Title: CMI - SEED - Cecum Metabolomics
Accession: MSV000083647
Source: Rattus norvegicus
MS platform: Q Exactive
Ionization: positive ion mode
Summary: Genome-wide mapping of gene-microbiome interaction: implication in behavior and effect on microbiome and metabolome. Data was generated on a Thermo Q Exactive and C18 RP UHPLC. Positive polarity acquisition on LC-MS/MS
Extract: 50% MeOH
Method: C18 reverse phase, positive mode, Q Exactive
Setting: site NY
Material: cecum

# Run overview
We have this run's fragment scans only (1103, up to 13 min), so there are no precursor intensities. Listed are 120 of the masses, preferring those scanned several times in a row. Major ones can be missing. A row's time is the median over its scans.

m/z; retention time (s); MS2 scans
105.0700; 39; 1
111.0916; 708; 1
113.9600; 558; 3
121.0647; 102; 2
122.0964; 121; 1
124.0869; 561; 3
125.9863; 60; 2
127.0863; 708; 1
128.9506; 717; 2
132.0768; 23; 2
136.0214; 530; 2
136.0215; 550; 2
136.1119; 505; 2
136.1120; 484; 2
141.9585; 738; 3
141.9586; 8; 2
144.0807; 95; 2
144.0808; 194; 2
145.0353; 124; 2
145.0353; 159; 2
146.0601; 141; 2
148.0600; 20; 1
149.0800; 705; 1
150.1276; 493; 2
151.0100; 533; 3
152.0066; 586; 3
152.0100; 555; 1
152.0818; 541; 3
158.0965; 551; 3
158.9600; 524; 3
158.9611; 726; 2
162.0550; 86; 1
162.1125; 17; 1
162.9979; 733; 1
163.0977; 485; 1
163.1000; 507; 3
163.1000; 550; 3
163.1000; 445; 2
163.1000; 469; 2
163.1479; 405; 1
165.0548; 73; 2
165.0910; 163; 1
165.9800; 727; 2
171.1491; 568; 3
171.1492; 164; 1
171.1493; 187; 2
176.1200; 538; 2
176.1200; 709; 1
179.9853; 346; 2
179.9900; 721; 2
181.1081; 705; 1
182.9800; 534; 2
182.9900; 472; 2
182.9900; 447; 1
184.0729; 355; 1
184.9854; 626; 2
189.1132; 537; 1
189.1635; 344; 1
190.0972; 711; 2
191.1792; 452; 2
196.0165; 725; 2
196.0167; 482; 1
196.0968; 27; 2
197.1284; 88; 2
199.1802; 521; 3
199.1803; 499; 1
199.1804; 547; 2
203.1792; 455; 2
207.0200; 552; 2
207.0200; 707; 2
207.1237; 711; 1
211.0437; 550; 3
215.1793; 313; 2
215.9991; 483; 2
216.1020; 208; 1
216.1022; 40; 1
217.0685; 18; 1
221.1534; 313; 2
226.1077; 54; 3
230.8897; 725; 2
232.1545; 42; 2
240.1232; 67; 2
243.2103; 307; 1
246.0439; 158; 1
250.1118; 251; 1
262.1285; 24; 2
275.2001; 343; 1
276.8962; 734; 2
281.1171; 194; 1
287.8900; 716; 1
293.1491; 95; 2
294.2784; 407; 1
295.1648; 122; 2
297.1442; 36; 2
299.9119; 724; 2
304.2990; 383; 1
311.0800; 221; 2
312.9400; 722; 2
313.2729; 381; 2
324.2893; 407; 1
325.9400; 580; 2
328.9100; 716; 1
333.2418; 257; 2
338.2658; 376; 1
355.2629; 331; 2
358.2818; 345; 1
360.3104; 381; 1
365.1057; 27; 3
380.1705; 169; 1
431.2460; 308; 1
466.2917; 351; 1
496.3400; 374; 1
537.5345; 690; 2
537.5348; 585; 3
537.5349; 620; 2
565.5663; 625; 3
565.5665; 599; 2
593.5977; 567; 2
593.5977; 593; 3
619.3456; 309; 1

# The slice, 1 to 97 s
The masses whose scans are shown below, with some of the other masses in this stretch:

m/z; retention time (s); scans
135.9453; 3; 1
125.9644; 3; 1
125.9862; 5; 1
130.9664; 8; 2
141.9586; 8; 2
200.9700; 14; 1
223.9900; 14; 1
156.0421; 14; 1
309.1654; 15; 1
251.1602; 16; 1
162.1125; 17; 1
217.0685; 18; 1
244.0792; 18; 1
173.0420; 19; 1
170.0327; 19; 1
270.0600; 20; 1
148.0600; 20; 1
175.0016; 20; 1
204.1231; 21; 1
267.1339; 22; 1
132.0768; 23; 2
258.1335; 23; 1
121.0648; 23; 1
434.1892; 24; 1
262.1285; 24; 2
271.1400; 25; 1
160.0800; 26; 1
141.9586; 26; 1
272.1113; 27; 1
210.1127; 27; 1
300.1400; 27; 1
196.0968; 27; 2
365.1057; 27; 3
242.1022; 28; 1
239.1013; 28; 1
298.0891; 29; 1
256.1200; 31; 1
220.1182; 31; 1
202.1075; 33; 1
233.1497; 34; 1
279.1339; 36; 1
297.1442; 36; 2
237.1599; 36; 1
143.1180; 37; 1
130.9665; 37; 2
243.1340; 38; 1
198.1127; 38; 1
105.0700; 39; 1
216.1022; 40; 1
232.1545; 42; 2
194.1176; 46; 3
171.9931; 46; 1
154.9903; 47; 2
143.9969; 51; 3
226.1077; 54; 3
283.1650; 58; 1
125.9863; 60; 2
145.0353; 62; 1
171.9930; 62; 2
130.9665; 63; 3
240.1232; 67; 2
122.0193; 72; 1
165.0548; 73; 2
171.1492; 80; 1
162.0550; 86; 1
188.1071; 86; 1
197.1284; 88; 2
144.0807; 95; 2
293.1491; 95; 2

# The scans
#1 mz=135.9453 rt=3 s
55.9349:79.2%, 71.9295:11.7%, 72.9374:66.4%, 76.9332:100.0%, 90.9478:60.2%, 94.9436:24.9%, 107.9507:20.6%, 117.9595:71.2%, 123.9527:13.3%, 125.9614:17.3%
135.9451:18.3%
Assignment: Reads as inorganic or metal-containing ion.

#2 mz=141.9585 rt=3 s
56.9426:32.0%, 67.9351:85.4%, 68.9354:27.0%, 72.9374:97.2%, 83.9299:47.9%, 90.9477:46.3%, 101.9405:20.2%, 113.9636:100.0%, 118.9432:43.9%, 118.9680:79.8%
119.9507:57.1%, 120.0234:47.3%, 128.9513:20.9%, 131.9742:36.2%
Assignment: Reads as inorganic or metal-containing ion.

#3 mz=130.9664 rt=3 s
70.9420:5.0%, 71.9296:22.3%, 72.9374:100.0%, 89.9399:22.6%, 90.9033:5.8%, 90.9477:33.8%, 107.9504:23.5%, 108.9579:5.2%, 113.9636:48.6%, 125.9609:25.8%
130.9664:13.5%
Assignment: Reads as inorganic or metal-containing ion.

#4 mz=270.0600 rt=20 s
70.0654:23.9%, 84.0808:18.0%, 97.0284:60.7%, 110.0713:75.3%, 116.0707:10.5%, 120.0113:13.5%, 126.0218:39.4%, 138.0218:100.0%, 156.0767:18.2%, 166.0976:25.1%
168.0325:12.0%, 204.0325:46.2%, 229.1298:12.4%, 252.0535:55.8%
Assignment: Low-mass fragments fit 116.0707 C5H10NO2+, 97.0284 C5H5O2+, 84.0808 C5H10N+, 70.0654 C4H8N+.

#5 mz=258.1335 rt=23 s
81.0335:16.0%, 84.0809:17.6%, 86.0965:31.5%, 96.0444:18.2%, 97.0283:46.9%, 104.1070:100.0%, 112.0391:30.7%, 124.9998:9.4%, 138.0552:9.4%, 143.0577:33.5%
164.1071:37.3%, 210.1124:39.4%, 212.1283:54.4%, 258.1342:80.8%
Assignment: The ion is C12H20NO5+. Likely class: Carboxylic acids and derivatives. This scan alone may not settle the call.
Assigned peaks:
- 258.1342 precursor
- 212.1283 C11H18NO3+
- 210.1124 C11H16NO3+
- 164.1071 C10H14NO+
- 138.0552 C7H8NO2+
- 112.0391 C5H6NO2+
- 104.1070 C5H14NO+
- 97.0283 C5H5O2+
- 96.0444 C5H6NO+
- 86.0965 C5H12N+
- 84.0809 C5H10N+
- 81.0335 C5H5O+

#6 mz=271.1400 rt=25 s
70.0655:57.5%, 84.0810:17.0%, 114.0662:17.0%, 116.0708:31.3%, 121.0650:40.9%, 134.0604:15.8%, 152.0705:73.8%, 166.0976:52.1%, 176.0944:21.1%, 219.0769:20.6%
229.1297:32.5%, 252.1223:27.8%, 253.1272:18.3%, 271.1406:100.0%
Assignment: [M+H]+ of C11H18N4O4; best candidate, uncertain: CC(=O)NC(CCCNc1nc(O)c(C)[nH]1)C(=O)O.
Chance of each structure for C11H18N4O4 [M+H]+:
- CC(=O)NC(CCCNc1nc(O)c(C)[nH]1)C(=O)O, p=0.53
- not listed, p=0.47
Assigned peaks:
- 271.1406 precursor
- 252.1223 C11H16N4O3+•
- 229.1297 C9H17N4O3+
- 176.0944 C10H12N2O+•
- 166.0976 C8H12N3O+
- 152.0705 C8H10NO2+
- 134.0604 C8H8NO+
- 121.0650 C8H9O+
- 116.0708 C5H10NO2+
- 114.0662 C4H8N3O+
- 84.0810 C5H10N+
- 70.0655 C4H8N+

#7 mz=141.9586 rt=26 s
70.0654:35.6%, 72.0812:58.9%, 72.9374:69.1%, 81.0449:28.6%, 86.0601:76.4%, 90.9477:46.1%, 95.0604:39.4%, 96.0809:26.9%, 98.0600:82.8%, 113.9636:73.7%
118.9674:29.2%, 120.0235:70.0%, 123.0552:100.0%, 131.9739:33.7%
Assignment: Likely iron adduct ion: FeC3H4NO2+. This scan alone may not settle the call.

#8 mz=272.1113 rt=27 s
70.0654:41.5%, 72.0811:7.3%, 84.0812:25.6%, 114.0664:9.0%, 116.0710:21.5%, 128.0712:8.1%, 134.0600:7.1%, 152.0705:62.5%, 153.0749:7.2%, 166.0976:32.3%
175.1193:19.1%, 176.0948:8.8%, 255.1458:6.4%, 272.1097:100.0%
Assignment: Low-mass fragments fit 166.0976 C8H12N3O+, 152.0705 C8H10NO2+, 116.0710 C5H10NO2+, 114.0664 C4H8N3O+, 84.0812 C5H10N+, 72.0811 C4H10N+, 70.0654 C4H8N+.

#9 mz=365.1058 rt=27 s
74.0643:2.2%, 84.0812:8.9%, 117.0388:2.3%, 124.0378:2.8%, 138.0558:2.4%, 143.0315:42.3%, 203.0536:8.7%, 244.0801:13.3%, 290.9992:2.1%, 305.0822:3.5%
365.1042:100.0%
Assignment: Losses from the precursor: C6H10O5 to 203.0536. Low-mass fragments fit 84.0812 C5H10N+.

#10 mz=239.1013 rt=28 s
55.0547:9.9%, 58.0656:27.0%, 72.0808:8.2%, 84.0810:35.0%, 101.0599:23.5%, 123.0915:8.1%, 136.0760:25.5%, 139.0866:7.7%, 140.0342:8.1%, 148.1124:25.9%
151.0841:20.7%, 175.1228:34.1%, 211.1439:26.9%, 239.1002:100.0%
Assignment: Low-mass fragments fit 140.0342 C6H6NO3+, 139.0866 C7H11N2O+, 136.0760 C8H10NO+, 123.0915 C7H11N2+, 101.0599 C5H9O2+, 84.0810 C5H10N+, 72.0808 C4H10N+, 58.0656 C3H8N+, 55.0547 C4H7+.

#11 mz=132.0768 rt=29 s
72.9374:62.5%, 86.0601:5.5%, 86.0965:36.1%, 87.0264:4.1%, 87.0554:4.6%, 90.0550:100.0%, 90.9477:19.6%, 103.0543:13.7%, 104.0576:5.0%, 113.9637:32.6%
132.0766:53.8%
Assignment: Likely Creatine, CN(CC(=O)O)C(=N)N (C4H9N3O2, [M+H]+).

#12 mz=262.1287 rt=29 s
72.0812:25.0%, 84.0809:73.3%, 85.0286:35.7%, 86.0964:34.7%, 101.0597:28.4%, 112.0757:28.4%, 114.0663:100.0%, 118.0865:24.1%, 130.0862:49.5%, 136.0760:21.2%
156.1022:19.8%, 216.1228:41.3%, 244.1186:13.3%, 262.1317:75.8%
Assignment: Losses from the precursor: H2O to 244.1186, CH2O2 to 216.1228, C5H8O4 to 130.0862, C6H8O6 to 86.0964. Low-mass fragments fit 156.1022 C8H14NO2+, 130.0862 C6H12NO2+, 118.0865 C5H12NO2+, 114.0663 C4H8N3O+, 112.0757 C6H10NO+, 101.0597 C5H9O2+, 86.0964 C5H12N+, 85.0286 C4H5O2+, 84.0809 C5H10N+, 72.0812 C4H10N+.

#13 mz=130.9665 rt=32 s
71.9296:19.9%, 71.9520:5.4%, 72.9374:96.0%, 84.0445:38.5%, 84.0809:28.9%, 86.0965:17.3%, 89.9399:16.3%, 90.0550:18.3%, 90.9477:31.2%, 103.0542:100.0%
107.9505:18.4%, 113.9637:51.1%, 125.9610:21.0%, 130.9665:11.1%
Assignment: Likely iron adduct ion: FeC2H5NO2+.

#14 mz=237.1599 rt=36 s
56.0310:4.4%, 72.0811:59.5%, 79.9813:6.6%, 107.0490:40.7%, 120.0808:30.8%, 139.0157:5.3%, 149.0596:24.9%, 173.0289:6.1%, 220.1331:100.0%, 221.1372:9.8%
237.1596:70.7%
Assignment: [M+H]+ of C13H20N2O2; best candidate, uncertain: N-(4-aminobutyl)-3-(4-hydroxyphenyl)propanimidic acid, NCCCCNC(=O)CCc1ccc(O)cc1.
Chance of each structure for C13H20N2O2 [M+H]+:
- N-(4-aminobutyl)-3-(4-hydroxyphenyl)propanimidic acid, NCCCCNC(=O)CCc1ccc(O)cc1, p=0.64
- N-(4-aminobutyl)-3-(2-hydroxyphenyl)propanamide, NCCCCNC(=O)CCc1ccccc1O, p=0.03
- not listed, p=0.33
Assigned peaks:
- 237.1596 precursor
- 220.1331 C13H18NO2+
- 149.0596 C9H9O2+
- 120.0808 C8H10N+
- 107.0490 C7H7O+
- 72.0811 C4H10N+

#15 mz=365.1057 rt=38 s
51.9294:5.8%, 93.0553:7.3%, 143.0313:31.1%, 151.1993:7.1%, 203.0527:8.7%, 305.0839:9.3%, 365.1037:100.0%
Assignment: Likely formula C12H22O11 ([M+Na]+, ion C12H22NaO11+).
Assigned peaks:
- 365.1037 precursor
- 305.0839 C10H18NaO9+
- 203.0527 C6H12NaO6+
- 143.0313 C4H8NaO4+
- 93.0553 C3H9O3+

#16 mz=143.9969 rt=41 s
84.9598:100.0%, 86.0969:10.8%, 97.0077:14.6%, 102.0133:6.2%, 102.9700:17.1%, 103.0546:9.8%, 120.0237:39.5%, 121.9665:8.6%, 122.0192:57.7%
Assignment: Reads as inorganic or metal-containing ion. This scan alone may not settle the call.

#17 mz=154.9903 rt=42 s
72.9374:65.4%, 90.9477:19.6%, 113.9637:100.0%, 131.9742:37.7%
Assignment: Reads as inorganic or metal-containing ion.

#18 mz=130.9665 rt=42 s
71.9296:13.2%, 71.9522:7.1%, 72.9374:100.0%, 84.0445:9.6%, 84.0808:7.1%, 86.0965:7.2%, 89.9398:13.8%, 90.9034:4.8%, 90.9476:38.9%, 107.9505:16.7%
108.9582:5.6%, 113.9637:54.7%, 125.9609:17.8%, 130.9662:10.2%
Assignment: Reads as inorganic or metal-containing ion.

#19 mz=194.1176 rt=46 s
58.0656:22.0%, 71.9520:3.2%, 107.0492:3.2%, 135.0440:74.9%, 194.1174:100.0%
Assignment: [M]+ of C11H16NO2; best candidate, uncertain: (4-carboxyphenyl)methyl-trimethylazanium, C[N+](C)(C)Cc1ccc(C(=O)O)cc1.
Chance of each structure for C11H16NO2 [M]+:
- (4-carboxyphenyl)methyl-trimethylazanium, C[N+](C)(C)Cc1ccc(C(=O)O)cc1, p=0.58
- (3-carboxyphenyl)methyl-trimethylazanium, C[N+](C)(C)Cc1cccc(C(=O)O)c1, p=0.06
- not listed, p=0.36
Assigned peaks:
- 194.1174 precursor
- 135.0440 C8H7O2+
- 107.0492 C7H7O+
- 58.0656 C3H8N+

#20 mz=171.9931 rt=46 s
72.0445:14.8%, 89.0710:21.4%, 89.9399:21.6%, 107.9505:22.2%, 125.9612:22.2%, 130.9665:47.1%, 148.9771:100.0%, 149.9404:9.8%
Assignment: Reads as inorganic or metal-containing ion.

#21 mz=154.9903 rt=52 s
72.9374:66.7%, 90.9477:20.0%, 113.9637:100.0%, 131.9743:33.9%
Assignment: Reads as inorganic or metal-containing ion.

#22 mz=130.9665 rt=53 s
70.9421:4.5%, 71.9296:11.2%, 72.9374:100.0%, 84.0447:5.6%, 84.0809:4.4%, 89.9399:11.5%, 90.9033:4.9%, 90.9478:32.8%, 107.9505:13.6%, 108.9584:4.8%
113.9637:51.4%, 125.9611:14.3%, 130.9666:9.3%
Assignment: Reads as inorganic or metal-containing ion.

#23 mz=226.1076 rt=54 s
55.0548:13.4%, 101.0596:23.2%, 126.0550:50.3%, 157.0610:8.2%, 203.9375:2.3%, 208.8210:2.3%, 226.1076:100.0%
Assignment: Best ion formula, uncertain: C11H16NO4+.
Chance of each structure for C11H15NO4 [M+H]+:
- 5-(3-hydroxy-2-methyl-4-oxo-1-pyridinyl)pentanoic acid, Cc1c(O)c(=O)ccn1CCCCC(=O)O, p=0.35
- not listed, p=0.65
Assigned peaks:
- 226.1076 precursor
- 126.0550 C6H8NO2+
- 101.0596 C5H9O2+
- 55.0548 C4H7+

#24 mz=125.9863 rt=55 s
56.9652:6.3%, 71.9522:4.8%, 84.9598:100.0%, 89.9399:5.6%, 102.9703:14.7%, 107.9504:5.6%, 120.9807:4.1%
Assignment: Reads as inorganic or metal-containing ion.

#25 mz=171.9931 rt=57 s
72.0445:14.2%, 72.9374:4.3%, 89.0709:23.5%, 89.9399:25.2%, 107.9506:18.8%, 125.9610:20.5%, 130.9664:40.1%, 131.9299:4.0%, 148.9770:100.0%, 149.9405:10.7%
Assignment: Reads as inorganic or metal-containing ion.

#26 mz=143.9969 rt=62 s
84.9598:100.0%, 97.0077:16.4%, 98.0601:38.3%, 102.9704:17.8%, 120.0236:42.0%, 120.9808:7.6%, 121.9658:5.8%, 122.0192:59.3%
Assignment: Reads as inorganic or metal-containing ion. This scan alone may not settle the call.

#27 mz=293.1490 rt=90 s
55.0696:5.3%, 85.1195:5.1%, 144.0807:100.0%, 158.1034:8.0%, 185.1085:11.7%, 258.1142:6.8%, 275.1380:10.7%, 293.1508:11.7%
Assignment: Best ion formula, uncertain: C15H21N2O4+. This scan alone may not settle the call.
Assigned peaks:
- 293.1508 precursor
- 275.1380 C15H19N2O3+
- 144.0807 C10H10N+

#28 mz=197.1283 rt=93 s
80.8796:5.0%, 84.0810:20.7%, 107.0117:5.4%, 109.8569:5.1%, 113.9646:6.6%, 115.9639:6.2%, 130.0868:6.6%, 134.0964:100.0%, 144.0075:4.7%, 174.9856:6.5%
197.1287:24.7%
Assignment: Likely alpha-Amino-1H-pyrrole-1-hexanoic acid, NC(CCCCn1cccc1)C(=O)O (C10H16N2O2, [M+H]+). Likely class: Carboxylic acids and derivatives.
Chance of each structure for C10H16N2O2 [M+H]+:
- alpha-Amino-1H-pyrrole-1-hexanoic acid, NC(CCCCn1cccc1)C(=O)O, p=0.70
- not listed, p=0.30
Assigned peaks:
- 197.1287 precursor
- 134.0964 C9H12N+
- 130.0868 C6H12NO2+ from *CCCCC(N)C(=O)O
- 84.0810 C5H10N+

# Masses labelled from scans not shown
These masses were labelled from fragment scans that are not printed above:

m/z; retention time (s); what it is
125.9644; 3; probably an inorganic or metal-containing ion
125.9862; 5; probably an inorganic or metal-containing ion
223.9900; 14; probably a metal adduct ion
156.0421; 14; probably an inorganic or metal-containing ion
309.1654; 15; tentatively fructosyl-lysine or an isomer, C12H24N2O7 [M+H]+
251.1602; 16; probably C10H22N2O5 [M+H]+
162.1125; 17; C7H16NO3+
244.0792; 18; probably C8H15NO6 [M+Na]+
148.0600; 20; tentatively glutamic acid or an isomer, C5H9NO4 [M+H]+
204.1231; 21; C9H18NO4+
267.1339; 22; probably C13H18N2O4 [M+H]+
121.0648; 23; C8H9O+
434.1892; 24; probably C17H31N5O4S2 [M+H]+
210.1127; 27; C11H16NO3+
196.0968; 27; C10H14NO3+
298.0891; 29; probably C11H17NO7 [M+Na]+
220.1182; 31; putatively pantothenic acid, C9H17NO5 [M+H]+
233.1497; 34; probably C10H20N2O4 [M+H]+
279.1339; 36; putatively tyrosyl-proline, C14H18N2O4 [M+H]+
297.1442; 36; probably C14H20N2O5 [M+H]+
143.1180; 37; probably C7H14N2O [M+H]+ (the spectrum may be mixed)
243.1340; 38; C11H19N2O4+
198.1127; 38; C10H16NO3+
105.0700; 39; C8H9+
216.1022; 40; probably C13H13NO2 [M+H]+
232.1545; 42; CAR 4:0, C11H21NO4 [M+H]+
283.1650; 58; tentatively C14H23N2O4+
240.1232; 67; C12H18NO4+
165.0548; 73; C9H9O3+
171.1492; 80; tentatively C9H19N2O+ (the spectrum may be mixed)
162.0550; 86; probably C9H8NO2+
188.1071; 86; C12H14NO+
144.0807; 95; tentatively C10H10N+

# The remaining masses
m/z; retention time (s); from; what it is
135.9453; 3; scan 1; probably an inorganic or metal-containing ion
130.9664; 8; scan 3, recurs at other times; probably an inorganic or metal-containing ion (perhaps background, or a peak's tail)
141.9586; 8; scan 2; probably an inorganic or metal-containing ion
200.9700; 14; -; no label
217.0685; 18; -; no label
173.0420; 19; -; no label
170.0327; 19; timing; probably [M+K]+ of the molecule that gives 132.0768 (likely Creatine)
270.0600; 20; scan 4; no label
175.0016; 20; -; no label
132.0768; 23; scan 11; likely Creatine, C4H9N3O2 [M+H]+
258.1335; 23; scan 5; probably C12H20NO5+
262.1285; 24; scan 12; no label
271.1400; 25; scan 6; tentatively CC(=O)NC(CCCNc1nc(O)c(C)[nH]1)C(=O)O, C11H18N4O4 [M+H]+
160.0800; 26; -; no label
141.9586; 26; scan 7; probably an iron adduct ion
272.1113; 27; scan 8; no label
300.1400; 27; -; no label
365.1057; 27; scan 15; probably C12H22O11 [M+Na]+
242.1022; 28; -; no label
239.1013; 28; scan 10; no label
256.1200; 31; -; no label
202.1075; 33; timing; probably [M+H-H2O]+ of the molecule that gives 220.1182 (putatively pantothenic acid)
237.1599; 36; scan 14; tentatively N-(4-aminobutyl)-3-(4-hydroxyphenyl)propanimidic acid, C13H20N2O2 [M+H]+
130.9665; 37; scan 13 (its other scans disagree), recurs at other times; probably an iron adduct ion (perhaps background, or a peak's tail)
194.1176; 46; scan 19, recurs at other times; tentatively (4-carboxyphenyl)methyl-trimethylazanium, C11H16NO2 [M]+, usually a lab contaminant (perhaps background, or a peak's tail)
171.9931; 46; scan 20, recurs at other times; probably an inorganic or metal-containing ion (perhaps background, or a peak's tail)
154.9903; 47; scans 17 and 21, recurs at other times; probably an inorganic or metal-containing ion (perhaps background, or a peak's tail)
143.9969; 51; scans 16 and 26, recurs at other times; probably an inorganic or metal-containing ion (perhaps background, or a peak's tail)
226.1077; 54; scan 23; tentatively C11H16NO4+
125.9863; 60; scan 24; probably an inorganic or metal-containing ion
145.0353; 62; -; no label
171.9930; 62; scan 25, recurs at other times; probably an inorganic or metal-containing ion (perhaps background, or a peak's tail)
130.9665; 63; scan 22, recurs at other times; probably an inorganic or metal-containing ion (perhaps background, or a peak's tail)
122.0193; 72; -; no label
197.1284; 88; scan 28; likely alpha-Amino-1H-pyrrole-1-hexanoic acid, C10H16N2O2 [M+H]+
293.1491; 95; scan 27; tentatively C15H21N2O4+

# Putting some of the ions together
- At 23 s, 2 masses probably come from one molecule, likely Creatine (C4H9N3O2): 132.0768 [M+H]+ and 170.0327 [M+K]+.
- At 31 s, 2 masses probably come from one molecule, putatively pantothenic acid (C9H17NO5): 220.1182 [M+H]+ and 202.1075 [M+H-H2O]+.